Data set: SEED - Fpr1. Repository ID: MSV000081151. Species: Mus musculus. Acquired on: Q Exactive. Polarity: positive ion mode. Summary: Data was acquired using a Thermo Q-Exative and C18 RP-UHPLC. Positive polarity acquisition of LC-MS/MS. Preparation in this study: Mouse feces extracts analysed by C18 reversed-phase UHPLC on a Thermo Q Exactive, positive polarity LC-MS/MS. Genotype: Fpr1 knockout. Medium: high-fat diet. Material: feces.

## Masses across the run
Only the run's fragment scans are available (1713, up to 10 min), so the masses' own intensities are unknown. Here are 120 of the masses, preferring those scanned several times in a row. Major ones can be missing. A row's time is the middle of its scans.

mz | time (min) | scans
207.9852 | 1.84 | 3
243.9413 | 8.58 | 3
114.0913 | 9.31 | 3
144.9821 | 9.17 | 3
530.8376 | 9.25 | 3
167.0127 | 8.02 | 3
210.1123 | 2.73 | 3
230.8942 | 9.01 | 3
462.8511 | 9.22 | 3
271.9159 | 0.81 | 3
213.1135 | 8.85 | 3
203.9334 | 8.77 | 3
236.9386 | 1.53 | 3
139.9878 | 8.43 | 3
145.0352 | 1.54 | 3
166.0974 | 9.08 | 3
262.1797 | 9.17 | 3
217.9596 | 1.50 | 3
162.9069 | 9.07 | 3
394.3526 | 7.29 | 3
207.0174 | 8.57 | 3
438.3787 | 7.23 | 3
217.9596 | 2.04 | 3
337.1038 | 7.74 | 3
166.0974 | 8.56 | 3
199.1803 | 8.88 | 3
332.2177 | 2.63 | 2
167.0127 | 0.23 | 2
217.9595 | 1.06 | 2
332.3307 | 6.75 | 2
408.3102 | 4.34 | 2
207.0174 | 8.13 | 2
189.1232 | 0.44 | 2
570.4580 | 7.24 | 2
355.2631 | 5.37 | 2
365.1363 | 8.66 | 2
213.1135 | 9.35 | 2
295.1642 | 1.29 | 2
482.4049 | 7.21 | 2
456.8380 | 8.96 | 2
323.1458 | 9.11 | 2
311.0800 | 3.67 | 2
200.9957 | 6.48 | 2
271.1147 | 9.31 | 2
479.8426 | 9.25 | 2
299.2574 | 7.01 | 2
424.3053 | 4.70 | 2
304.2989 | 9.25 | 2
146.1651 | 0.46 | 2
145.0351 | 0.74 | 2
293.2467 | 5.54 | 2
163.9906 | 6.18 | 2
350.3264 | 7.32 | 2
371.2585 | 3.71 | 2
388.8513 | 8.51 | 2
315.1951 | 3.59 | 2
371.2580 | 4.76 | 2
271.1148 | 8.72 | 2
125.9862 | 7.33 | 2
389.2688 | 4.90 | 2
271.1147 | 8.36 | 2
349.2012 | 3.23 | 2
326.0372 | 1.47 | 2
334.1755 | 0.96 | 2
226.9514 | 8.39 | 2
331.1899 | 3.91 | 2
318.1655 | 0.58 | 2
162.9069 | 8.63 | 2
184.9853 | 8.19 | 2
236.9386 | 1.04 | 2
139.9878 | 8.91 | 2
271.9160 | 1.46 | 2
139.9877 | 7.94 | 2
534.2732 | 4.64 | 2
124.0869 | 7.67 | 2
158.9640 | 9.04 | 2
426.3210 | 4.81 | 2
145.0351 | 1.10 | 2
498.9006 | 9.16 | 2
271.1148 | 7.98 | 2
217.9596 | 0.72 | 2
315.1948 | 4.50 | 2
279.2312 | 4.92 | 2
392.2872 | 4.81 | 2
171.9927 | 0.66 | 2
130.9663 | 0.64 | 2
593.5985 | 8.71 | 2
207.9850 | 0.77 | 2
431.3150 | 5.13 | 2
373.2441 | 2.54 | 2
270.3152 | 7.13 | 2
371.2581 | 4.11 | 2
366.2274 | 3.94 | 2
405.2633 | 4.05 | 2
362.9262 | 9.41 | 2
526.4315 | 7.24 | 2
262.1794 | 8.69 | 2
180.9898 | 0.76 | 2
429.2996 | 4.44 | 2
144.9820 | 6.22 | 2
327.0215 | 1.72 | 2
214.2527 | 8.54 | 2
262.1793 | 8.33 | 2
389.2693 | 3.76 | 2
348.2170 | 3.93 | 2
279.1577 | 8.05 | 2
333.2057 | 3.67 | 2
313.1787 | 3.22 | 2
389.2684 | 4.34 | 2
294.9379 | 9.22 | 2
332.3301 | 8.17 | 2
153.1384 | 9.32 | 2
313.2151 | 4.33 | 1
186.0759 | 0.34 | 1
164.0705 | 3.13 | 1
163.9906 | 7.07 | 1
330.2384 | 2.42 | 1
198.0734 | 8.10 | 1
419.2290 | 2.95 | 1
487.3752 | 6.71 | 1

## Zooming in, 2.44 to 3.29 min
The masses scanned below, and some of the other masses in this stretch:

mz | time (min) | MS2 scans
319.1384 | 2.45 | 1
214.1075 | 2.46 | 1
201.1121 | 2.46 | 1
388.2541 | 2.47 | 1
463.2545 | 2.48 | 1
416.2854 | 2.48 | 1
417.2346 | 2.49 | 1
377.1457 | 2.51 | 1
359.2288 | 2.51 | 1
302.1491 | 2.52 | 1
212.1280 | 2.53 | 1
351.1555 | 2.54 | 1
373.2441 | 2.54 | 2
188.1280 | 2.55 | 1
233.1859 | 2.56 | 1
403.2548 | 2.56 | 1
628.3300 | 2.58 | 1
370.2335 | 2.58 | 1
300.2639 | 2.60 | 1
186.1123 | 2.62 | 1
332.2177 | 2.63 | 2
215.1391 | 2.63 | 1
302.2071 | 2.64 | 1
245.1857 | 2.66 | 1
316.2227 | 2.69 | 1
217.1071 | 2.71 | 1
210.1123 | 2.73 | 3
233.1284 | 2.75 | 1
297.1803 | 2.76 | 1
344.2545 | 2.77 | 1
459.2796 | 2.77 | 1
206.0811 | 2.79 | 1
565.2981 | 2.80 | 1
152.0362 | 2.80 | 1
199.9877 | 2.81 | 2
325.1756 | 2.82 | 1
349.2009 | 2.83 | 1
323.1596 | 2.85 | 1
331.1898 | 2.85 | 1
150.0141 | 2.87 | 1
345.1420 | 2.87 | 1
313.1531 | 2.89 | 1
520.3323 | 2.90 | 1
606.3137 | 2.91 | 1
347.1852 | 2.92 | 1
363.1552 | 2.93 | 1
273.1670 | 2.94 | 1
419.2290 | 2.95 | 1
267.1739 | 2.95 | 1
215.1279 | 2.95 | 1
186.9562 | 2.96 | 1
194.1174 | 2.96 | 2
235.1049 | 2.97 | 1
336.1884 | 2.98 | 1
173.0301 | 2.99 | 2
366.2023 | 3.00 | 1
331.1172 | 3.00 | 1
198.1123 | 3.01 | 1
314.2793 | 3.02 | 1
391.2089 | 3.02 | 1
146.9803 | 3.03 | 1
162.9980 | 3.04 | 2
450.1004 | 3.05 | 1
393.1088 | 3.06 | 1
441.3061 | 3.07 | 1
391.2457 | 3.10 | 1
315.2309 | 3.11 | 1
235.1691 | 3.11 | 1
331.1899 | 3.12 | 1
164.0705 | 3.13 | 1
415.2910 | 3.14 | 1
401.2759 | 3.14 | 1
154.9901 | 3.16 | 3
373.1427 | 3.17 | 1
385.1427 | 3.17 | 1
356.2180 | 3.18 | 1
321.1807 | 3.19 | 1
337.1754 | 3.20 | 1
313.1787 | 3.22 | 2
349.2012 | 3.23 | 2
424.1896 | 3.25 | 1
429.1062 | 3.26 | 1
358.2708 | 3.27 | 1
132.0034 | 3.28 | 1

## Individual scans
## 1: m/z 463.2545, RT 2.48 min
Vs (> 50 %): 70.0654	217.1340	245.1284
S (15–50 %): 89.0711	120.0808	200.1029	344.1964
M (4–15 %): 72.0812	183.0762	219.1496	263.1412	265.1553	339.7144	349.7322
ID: Ion formula probably C23H35N4O6+.
Peak assignments:
  m/z 344.1964 C19H26N3O3+
  m/z 265.1553 C14H21N2O3+
  m/z 245.1284 C14H17N2O2+
  m/z 219.1496 C13H19N2O+
  m/z 217.1340 C13H17N2O+
  m/z 200.1029 C8H14N3O3+
  m/z 183.0762 C8H11N2O3+
  m/z 120.0808 C8H10N+
  m/z 89.0711 C3H9N2O+
  m/z 72.0812 C4H10N+
  m/z 70.0654 C4H8N+

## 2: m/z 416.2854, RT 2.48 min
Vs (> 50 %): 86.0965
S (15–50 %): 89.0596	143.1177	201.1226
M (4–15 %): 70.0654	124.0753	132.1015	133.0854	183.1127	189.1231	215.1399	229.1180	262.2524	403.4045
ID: Fragments with one fitting formula: 143.1177 C7H15N2O+, 89.0596 C4H9O2+, 86.0965 C5H12N+, 70.0654 C4H8N+. No formula scored well. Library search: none.

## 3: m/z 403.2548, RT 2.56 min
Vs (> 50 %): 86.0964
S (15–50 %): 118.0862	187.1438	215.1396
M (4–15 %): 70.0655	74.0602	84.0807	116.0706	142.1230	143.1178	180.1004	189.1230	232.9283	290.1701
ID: Likely formula C18H34N4O6 ([M+H]+, ion C18H35N4O6+). This scan alone may not settle the call.
Structure candidates for C18H34N4O6 [M+H]+, most likely first:
  CC(C)CC(NC(=O)C(C)N)C(=O)NC(C(=O)NC(C(=O)O)C(C)C)C(C)O (in silico) 0.07
  CCC(C)C(NC(=O)C(C)N)C(=O)NC(C(=O)NC(C(=O)O)C(C)C)C(C)O (in silico) 0.03
  none of these 0.90
Peak assignments:
  m/z 290.1701 C12H24N3O5+
  m/z 215.1396 C10H19N2O3+
  m/z 189.1230 C8H17N2O3+
  m/z 187.1438 C9H19N2O2+
  m/z 143.1178 C7H15N2O+
  m/z 142.1230 C8H16NO+
  m/z 118.0862 C5H12NO2+
  m/z 116.0706 C5H10NO2+
  m/z 86.0964 C5H12N+
  m/z 84.0807 C5H10N+
  m/z 74.0602 C3H8NO+
  m/z 70.0655 C4H8N+

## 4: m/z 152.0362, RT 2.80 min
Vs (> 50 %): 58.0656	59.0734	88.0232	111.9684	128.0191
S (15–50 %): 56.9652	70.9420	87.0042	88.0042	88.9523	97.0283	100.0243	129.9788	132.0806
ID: Fragments with one fitting formula: 58.0656 C3H8N+. No formula scored well. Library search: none.

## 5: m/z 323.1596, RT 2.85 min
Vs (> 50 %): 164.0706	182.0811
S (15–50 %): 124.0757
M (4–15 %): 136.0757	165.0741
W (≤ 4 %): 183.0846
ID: Ion formula probably C16H23N2O5+.
Peak assignments:
  m/z 182.0811 C9H12NO3+
  m/z 164.0706 C9H10NO2+
  m/z 136.0757 C8H10NO+
  m/z 124.0757 C7H10NO+

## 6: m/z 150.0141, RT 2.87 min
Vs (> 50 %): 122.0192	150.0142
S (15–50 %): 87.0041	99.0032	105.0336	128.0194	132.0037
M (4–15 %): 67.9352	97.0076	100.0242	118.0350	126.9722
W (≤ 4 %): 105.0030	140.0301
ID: Neutral losses: H2O to 132.0037, CO to 122.0192. No formula scored well. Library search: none.

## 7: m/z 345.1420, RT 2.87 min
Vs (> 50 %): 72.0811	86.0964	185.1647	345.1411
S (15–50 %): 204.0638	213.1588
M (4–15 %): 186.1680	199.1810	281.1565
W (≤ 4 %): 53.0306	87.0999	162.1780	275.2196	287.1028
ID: Ion formula probably C14H17N8O3+. Possibly formed in the source.
Peak assignments:
  m/z 345.1411 precursor
  m/z 86.0964 C5H12N+
  m/z 72.0811 C4H10N+

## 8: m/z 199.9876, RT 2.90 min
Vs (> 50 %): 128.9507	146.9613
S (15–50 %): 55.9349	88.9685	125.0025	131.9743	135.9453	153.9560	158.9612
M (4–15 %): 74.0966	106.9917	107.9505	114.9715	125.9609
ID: Reads as inorganic or metal-containing ion.

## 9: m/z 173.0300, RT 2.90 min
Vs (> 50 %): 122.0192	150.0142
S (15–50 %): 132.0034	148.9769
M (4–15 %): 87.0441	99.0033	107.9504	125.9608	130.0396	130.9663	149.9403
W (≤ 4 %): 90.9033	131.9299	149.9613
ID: Reads as inorganic or metal-containing ion. This scan alone may not settle the call.

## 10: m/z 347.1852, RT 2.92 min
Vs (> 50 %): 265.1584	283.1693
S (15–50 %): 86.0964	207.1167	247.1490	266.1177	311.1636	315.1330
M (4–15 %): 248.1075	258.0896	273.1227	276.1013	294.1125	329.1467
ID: Neutral losses: 2 H2O to 311.1636, CH2O2 + H2O to 283.1693. Fragments with one fitting formula: 86.0964 C5H12N+. No formula scored well. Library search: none.

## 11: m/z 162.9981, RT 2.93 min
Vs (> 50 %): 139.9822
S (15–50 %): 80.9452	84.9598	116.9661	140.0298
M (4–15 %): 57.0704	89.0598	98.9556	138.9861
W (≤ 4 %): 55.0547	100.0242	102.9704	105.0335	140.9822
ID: Reads as inorganic or metal-containing ion.

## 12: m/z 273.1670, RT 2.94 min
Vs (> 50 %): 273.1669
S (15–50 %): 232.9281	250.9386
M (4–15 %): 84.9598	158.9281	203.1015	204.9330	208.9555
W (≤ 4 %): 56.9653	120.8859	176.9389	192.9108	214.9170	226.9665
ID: Reads as inorganic or metal-containing ion.

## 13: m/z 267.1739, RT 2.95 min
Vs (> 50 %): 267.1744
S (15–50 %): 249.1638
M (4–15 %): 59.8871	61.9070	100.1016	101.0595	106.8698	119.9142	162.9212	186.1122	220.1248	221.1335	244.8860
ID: Ion formula probably C19H23O+.

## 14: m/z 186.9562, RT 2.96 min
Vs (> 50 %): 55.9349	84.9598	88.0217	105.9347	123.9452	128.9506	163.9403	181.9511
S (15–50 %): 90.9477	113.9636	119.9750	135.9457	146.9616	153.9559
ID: Reads as inorganic or metal-containing ion.

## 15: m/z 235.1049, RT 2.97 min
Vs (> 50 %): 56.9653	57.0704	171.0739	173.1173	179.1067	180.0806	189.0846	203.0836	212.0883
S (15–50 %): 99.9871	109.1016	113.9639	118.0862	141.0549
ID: Fragments with one fitting formula: 141.0549 C7H9O3+, 118.0862 C5H12NO2+, 109.1016 C8H13+, 57.0704 C4H9+. No formula scored well. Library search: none.

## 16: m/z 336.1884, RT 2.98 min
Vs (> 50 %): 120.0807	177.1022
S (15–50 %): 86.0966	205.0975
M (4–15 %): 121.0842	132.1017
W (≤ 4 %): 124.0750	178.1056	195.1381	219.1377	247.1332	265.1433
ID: Fragments with one fitting formula: 132.1017 C6H14NO2+, 120.0807 C8H10N+, 86.0966 C5H12N+. No formula scored well. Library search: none.

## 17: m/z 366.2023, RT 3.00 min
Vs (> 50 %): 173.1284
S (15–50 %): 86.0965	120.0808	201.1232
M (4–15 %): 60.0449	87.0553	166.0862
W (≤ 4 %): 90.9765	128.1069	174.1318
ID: [M+H]+ of C18H27N3O5; a weak lead is Ser-Leu-Phe, CC(C)CC(NC(=O)C(N)CO)C(=O)NC(Cc1ccccc1)C(=O)O or something close to it. Class: Polypeptides.
Structure candidates for C18H27N3O5 [M+H]+, most likely first:
  Ser-Leu-Phe, CC(C)CC(NC(=O)C(N)CO)C(=O)NC(Cc1ccccc1)C(=O)O 0.26
  Ser-Ile-Phe, CCC(C)C(NC(=O)C(N)CO)C(=O)NC(Cc1ccccc1)C(=O)O 0.07
  none of these 0.67
Peak assignments:
  m/z 201.1232 C9H17N2O3+
  m/z 173.1284 C8H17N2O2+
  m/z 166.0862 C9H12NO2+
  m/z 120.0808 C8H10N+
  m/z 87.0553 C3H7N2O+
  m/z 86.0965 C5H12N+
  m/z 60.0449 C2H6NO+

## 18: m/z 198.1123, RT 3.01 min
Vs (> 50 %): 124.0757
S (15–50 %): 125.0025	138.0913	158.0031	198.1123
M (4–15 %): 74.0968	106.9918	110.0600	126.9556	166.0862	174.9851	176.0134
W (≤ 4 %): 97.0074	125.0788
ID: Ion formula probably C10H16NO3+.
Peak assignments:
  m/z 198.1123 precursor
  m/z 166.0862 C9H12NO2+ (CH4O lost)
  m/z 138.0913 C8H12NO+ (C2H4O2 lost)
  m/z 124.0757 C7H10NO+ (C3H6O2 lost)
  m/z 110.0600 C6H8NO+ (C4H8O2 lost)
  m/z 74.0968 C4H12N+

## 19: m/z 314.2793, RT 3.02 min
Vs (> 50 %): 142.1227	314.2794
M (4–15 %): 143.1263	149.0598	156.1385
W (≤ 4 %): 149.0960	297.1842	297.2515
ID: Formula C17H35N3O2 ([M+H]+), rings plus double bonds: 2. No structure assigned.
Peak assignments:
  m/z 314.2794 precursor
  m/z 156.1385 C9H18NO+
  m/z 149.0598 C9H9O2+
  m/z 142.1227 C8H16NO+

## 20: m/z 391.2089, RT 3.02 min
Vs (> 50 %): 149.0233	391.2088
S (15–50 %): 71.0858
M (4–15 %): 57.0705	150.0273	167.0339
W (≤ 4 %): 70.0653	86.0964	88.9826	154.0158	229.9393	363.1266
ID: Likely formula C20H32O6 ([M+Na]+, ion C20H32NaO6+). Another ion of the same compound would help confirm this.
Peak assignments:
  m/z 391.2088 precursor
  m/z 167.0339 C8H7O4+
  m/z 149.0233 C8H5O3+
  m/z 71.0858 C5H11+
  m/z 57.0705 C4H9+

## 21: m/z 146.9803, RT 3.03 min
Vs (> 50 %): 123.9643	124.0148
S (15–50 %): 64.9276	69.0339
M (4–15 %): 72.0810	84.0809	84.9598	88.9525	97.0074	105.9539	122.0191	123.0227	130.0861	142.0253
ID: No formula scored well. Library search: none.

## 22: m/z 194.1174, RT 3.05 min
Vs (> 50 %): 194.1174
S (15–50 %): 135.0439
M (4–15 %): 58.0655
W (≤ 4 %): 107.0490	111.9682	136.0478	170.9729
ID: Tentatively (4-carboxyphenyl)methyl-trimethylazanium, C[N+](C)(C)Cc1ccc(C(=O)O)cc1 (C11H16NO2, [M]+).
Structure candidates for C11H16NO2 [M]+, most likely first:
  (4-carboxyphenyl)methyl-trimethylazanium, C[N+](C)(C)Cc1ccc(C(=O)O)cc1 0.58
  (3-carboxyphenyl)methyl-trimethylazanium, C[N+](C)(C)Cc1cccc(C(=O)O)c1 0.06
  none of these 0.36
Peak assignments:
  m/z 194.1174 precursor
  m/z 135.0439 C8H7O2+ (C3H9N lost)
  m/z 107.0490 C7H7O+ (C4H9NO lost)
  m/z 58.0655 C3H8N+

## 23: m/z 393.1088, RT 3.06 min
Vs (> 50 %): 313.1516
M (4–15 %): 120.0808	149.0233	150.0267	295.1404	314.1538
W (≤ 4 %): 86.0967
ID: Neutral losses: SO3 to 313.1516. Fragments with one fitting formula: 120.0808 C8H10N+. No formula scored well. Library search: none.

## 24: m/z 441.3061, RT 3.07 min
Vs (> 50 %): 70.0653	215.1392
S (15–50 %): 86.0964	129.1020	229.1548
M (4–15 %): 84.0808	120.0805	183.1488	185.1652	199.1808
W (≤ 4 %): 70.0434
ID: Likely formula C22H40N4O5 ([M+H]+, ion C22H41N4O5+). Class: Polypeptides.
Structure candidates for C22H40N4O5 [M+H]+, most likely first:
  CCC(C)C(NC(=O)C(N)CC(C)C)C(=O)N1CCCC1C(=O)NC(C(=O)O)C(C)C (in silico) 0.04
  CC(C)CC(N)C(=O)NC(CC(C)C)C(=O)N1CCCC1C(=O)NC(C(=O)O)C(C)C (in silico) 0.03
  CCC(C)C(N)C(=O)NC(C(=O)N1CCCC1C(=O)NC(C(=O)O)C(C)C)C(C)CC (in silico) 0.03
  none of these 0.90
Peak assignments:
  m/z 229.1548 C11H21N2O3+
  m/z 215.1392 C10H19N2O3+
  m/z 199.1808 C11H23N2O+
  m/z 185.1652 C10H21N2O+
  m/z 183.1488 C10H19N2O+
  m/z 129.1020 C6H13N2O+
  m/z 120.0805 C8H10N+
  m/z 86.0964 C5H12N+
  m/z 84.0808 C5H10N+
  m/z 70.0653 C4H8N+

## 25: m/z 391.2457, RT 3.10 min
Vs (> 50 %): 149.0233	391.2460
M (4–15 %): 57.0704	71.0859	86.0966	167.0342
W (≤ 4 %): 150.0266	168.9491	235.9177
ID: Ion formula probably C21H36NaO5+. This spectrum alone may not be enough to confirm it.
Structure candidates for C21H36O5 [M+Na]+, most likely first:
  1,2r-diacetoxy-4r-hydroxy-n-heptadeca-16-yne, C#CCCCCCCCCCCCC(O)CC(COC(C)=O)OC(C)=O 0.05
  [(2R,4R)-2-acetyloxy-1-hydroxyheptadec-16-yn-4-yl] acetate, C#CCCCCCCCCCCCC(CC(CO)OC(C)=O)OC(C)=O 0.05
  none of these 0.90
Peak assignments:
  m/z 391.2460 precursor
  m/z 167.0342 C8H7O4+
  m/z 149.0233 C8H5O3+
  m/z 71.0859 C5H11+
  m/z 57.0704 C4H9+

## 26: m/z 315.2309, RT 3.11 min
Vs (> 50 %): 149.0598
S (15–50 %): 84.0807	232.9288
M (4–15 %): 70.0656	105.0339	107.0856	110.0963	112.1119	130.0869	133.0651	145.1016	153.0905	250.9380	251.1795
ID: Fragments with one fitting formula: 145.1016 C11H13+, 112.1119 C7H14N+, 110.0963 C7H12N+, 107.0856 C8H11+, 84.0807 C5H10N+, 70.0656 C4H8N+. No formula scored well. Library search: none.

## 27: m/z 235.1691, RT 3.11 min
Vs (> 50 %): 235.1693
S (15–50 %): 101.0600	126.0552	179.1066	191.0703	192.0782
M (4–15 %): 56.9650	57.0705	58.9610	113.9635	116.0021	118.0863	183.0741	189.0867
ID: Likely formula C15H22O2 ([M+H]+, ion C15H23O2+).

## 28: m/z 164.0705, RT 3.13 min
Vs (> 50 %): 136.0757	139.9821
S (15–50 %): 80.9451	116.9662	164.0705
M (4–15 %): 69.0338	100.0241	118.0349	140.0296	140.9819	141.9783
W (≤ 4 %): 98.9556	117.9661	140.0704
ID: The ion is C9H10NO2+. Another ion of the same compound would help confirm this. Much of the strong signal is not assigned to this ion.

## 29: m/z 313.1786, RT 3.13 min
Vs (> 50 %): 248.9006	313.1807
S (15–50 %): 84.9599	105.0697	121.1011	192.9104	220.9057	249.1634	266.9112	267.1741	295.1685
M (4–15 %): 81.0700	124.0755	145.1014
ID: Ion formula probably C20H25O3+.
Peak assignments:
  m/z 313.1807 precursor
  m/z 295.1685 C20H23O2+ (H2O lost)
  m/z 267.1741 C19H23O+ (CH2O2 lost)
  m/z 249.1634 C19H21+ (CH2O2 + H2O lost)
  m/z 145.1014 C11H13+
  m/z 121.1011 C9H13+
  m/z 105.0697 C8H9+
  m/z 81.0700 C6H9+

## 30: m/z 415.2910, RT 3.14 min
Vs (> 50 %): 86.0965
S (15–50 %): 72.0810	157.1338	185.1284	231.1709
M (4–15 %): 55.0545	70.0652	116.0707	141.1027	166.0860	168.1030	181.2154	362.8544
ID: Likely formula C20H38N4O5 ([M+H]+, ion C20H39N4O5+). Class: Polypeptides.
Structure candidates for C20H38N4O5 [M+H]+, most likely first:
  CCC(C)C(NC(=O)C(NC(=O)C(NC(=O)C(C)N)C(C)CC)C(C)C)C(=O)O (in silico) 0.07
  CCC(C)C(NC(=O)C(C)N)C(=O)NC(C(=O)NC(CC(C)C)C(=O)O)C(C)C (in silico) 0.03
  none of these 0.90
Peak assignments:
  m/z 231.1709 C11H23N2O3+
  m/z 185.1284 C9H17N2O2+
  m/z 166.0860 C9H12NO2+
  m/z 157.1338 C8H17N2O+
  m/z 141.1027 C7H13N2O+
  m/z 116.0707 C5H10NO2+
  m/z 86.0965 C5H12N+
  m/z 72.0810 C4H10N+
  m/z 70.0652 C4H8N+
  m/z 55.0545 C4H7+

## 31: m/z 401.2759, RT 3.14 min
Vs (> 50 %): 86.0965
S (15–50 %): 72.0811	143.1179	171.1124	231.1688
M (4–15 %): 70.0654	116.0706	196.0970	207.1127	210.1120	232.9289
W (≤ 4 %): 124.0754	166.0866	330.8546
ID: Likely formula C19H36N4O5 ([M+H]+, ion C19H37N4O5+).
Peak assignments:
  m/z 210.1120 C11H16NO3+
  m/z 207.1127 C11H15N2O2+
  m/z 196.0970 C10H14NO3+
  m/z 171.1124 C8H15N2O2+
  m/z 143.1179 C7H15N2O+
  m/z 116.0706 C5H10NO2+
  m/z 86.0965 C5H12N+
  m/z 72.0811 C4H10N+
  m/z 70.0654 C4H8N+

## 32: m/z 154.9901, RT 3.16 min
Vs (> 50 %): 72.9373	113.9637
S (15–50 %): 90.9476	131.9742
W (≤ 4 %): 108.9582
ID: Reads as inorganic or metal-containing ion.

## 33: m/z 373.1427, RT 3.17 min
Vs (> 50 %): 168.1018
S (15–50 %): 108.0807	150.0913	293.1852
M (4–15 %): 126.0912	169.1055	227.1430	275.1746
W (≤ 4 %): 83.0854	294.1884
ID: Neutral losses: SO3 to 293.1852. Ranked ion formulas (unconfirmed): C16H25N2O6S+, score 0.66. Top candidate: [M+H]+ of C16H24N2O6S. Assuming C16H25N2O6S+: peaks explained: 293.1852 C16H25N2O3+, 275.1746 C16H23N2O2+, 168.1018 C9H14NO2+, 150.0913 C9H12NO+, 126.0912 C7H12NO+, 108.0807 C7H10N+. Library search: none.

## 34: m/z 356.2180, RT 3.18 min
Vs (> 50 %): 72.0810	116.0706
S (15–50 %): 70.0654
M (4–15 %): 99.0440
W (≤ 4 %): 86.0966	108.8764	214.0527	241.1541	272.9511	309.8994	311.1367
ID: Likely formula C17H29N3O5 ([M+H]+, ion C17H30N3O5+). Class: Carboxylic acids and derivatives.
Peak assignments:
  m/z 116.0706 C5H10NO2+
  m/z 99.0440 C5H7O2+
  m/z 72.0810 C4H10N+
  m/z 70.0654 C4H8N+

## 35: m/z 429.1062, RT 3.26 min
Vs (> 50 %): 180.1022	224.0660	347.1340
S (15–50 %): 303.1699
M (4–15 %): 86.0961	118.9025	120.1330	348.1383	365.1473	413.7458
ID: Fragments with one fitting formula: 86.0961 C5H12N+. Ranked ion formulas (unconfirmed): C19H26ClN2O3S2+, score 0.13. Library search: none.

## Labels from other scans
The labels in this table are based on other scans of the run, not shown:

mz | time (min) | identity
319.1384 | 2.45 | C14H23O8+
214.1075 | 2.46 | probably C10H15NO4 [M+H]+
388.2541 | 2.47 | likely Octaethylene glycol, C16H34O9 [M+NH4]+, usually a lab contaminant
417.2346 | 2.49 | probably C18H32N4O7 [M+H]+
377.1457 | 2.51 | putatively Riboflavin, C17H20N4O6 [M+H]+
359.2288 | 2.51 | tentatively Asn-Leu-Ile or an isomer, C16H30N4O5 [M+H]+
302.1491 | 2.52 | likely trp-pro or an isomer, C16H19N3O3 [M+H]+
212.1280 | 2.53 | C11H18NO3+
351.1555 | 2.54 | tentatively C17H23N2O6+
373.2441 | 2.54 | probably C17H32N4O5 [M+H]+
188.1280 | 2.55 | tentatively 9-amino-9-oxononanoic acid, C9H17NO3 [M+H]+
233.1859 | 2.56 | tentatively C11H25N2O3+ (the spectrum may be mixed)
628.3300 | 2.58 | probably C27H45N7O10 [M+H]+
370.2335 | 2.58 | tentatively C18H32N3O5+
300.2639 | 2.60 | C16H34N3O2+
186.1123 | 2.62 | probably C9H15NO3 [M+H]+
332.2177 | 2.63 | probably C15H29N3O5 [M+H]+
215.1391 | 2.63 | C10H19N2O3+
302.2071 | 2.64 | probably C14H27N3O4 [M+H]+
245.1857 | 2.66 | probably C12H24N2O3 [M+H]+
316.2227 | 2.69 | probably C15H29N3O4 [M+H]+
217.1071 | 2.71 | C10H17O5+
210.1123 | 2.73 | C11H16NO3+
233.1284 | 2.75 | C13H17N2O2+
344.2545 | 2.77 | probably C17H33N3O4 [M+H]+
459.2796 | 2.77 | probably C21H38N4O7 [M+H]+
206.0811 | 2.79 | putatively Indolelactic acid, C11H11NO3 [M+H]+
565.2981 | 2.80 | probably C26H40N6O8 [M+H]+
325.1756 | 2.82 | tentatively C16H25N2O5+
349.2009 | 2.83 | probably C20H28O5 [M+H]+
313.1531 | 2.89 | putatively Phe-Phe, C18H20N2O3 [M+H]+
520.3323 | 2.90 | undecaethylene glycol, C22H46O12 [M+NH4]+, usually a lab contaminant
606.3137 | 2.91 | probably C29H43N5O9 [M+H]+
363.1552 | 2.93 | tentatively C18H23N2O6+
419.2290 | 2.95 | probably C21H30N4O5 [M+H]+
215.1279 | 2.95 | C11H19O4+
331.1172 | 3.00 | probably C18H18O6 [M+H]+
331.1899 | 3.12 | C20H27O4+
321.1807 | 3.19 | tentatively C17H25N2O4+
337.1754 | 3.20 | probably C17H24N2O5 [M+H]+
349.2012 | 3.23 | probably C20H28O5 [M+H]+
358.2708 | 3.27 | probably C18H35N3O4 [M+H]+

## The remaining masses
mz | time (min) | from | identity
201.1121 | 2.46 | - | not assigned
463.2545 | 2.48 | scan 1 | tentatively C23H35N4O6+
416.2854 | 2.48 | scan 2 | not assigned
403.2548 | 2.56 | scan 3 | probably C18H34N4O6 [M+H]+
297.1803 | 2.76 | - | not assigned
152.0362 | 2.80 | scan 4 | not assigned
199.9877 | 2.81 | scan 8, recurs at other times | probably an inorganic or metal-containing ion (perhaps background, or a peak's tail)
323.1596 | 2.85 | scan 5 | tentatively C16H23N2O5+
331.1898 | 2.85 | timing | probably [M+H-H2O]+ of the molecule that gives 349.2009 (C20H28O5)
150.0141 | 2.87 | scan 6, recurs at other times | not assigned (perhaps background, or a peak's tail)
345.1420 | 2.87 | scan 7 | tentatively C14H17N8O3+
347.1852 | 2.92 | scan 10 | not assigned
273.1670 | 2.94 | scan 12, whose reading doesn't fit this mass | not assigned
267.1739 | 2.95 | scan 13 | tentatively C19H23O+
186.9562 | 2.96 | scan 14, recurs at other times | probably an inorganic or metal-containing ion (perhaps background, or a peak's tail)
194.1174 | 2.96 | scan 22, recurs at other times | tentatively (4-carboxyphenyl)methyl-trimethylazanium, C11H16NO2 [M]+, usually a lab contaminant (perhaps background, or a peak's tail)
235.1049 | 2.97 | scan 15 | not assigned
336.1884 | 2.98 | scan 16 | not assigned
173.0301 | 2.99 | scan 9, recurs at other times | probably an inorganic or metal-containing ion (perhaps background, or a peak's tail)
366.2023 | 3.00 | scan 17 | tentatively Ser-Leu-Phe or an isomer, C18H27N3O5 [M+H]+
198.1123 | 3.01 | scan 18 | tentatively C10H16NO3+
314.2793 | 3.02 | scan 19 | probably C17H35N3O2 [M+H]+
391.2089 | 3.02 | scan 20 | probably C20H32O6 [M+Na]+
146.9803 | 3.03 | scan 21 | not assigned
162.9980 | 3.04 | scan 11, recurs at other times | probably an inorganic or metal-containing ion (perhaps background, or a peak's tail)
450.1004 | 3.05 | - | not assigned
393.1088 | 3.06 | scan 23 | not assigned
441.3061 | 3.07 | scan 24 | probably C22H40N4O5 [M+H]+
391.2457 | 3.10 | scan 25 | tentatively C21H36NaO5+
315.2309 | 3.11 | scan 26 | not assigned
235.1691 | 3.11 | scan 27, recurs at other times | probably C15H22O2 [M+H]+ (perhaps background, or a peak's tail)
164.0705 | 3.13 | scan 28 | probably C9H10NO2+ (the spectrum may be mixed)
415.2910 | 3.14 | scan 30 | probably C20H38N4O5 [M+H]+
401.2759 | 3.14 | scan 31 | probably C19H36N4O5 [M+H]+
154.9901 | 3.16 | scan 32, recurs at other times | probably an inorganic or metal-containing ion (perhaps background, or a peak's tail)
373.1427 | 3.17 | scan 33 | not assigned
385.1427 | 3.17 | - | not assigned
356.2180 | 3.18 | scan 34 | probably C17H29N3O5 [M+H]+
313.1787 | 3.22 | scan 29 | tentatively C20H25O3+
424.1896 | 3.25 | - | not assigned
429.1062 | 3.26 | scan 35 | not assigned
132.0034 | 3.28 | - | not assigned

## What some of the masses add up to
- At 2.83 min, 2 masses probably come from one molecule, C20H28O5: 349.2009 [M+H]+ and 331.1898 [M+H-H2O]+.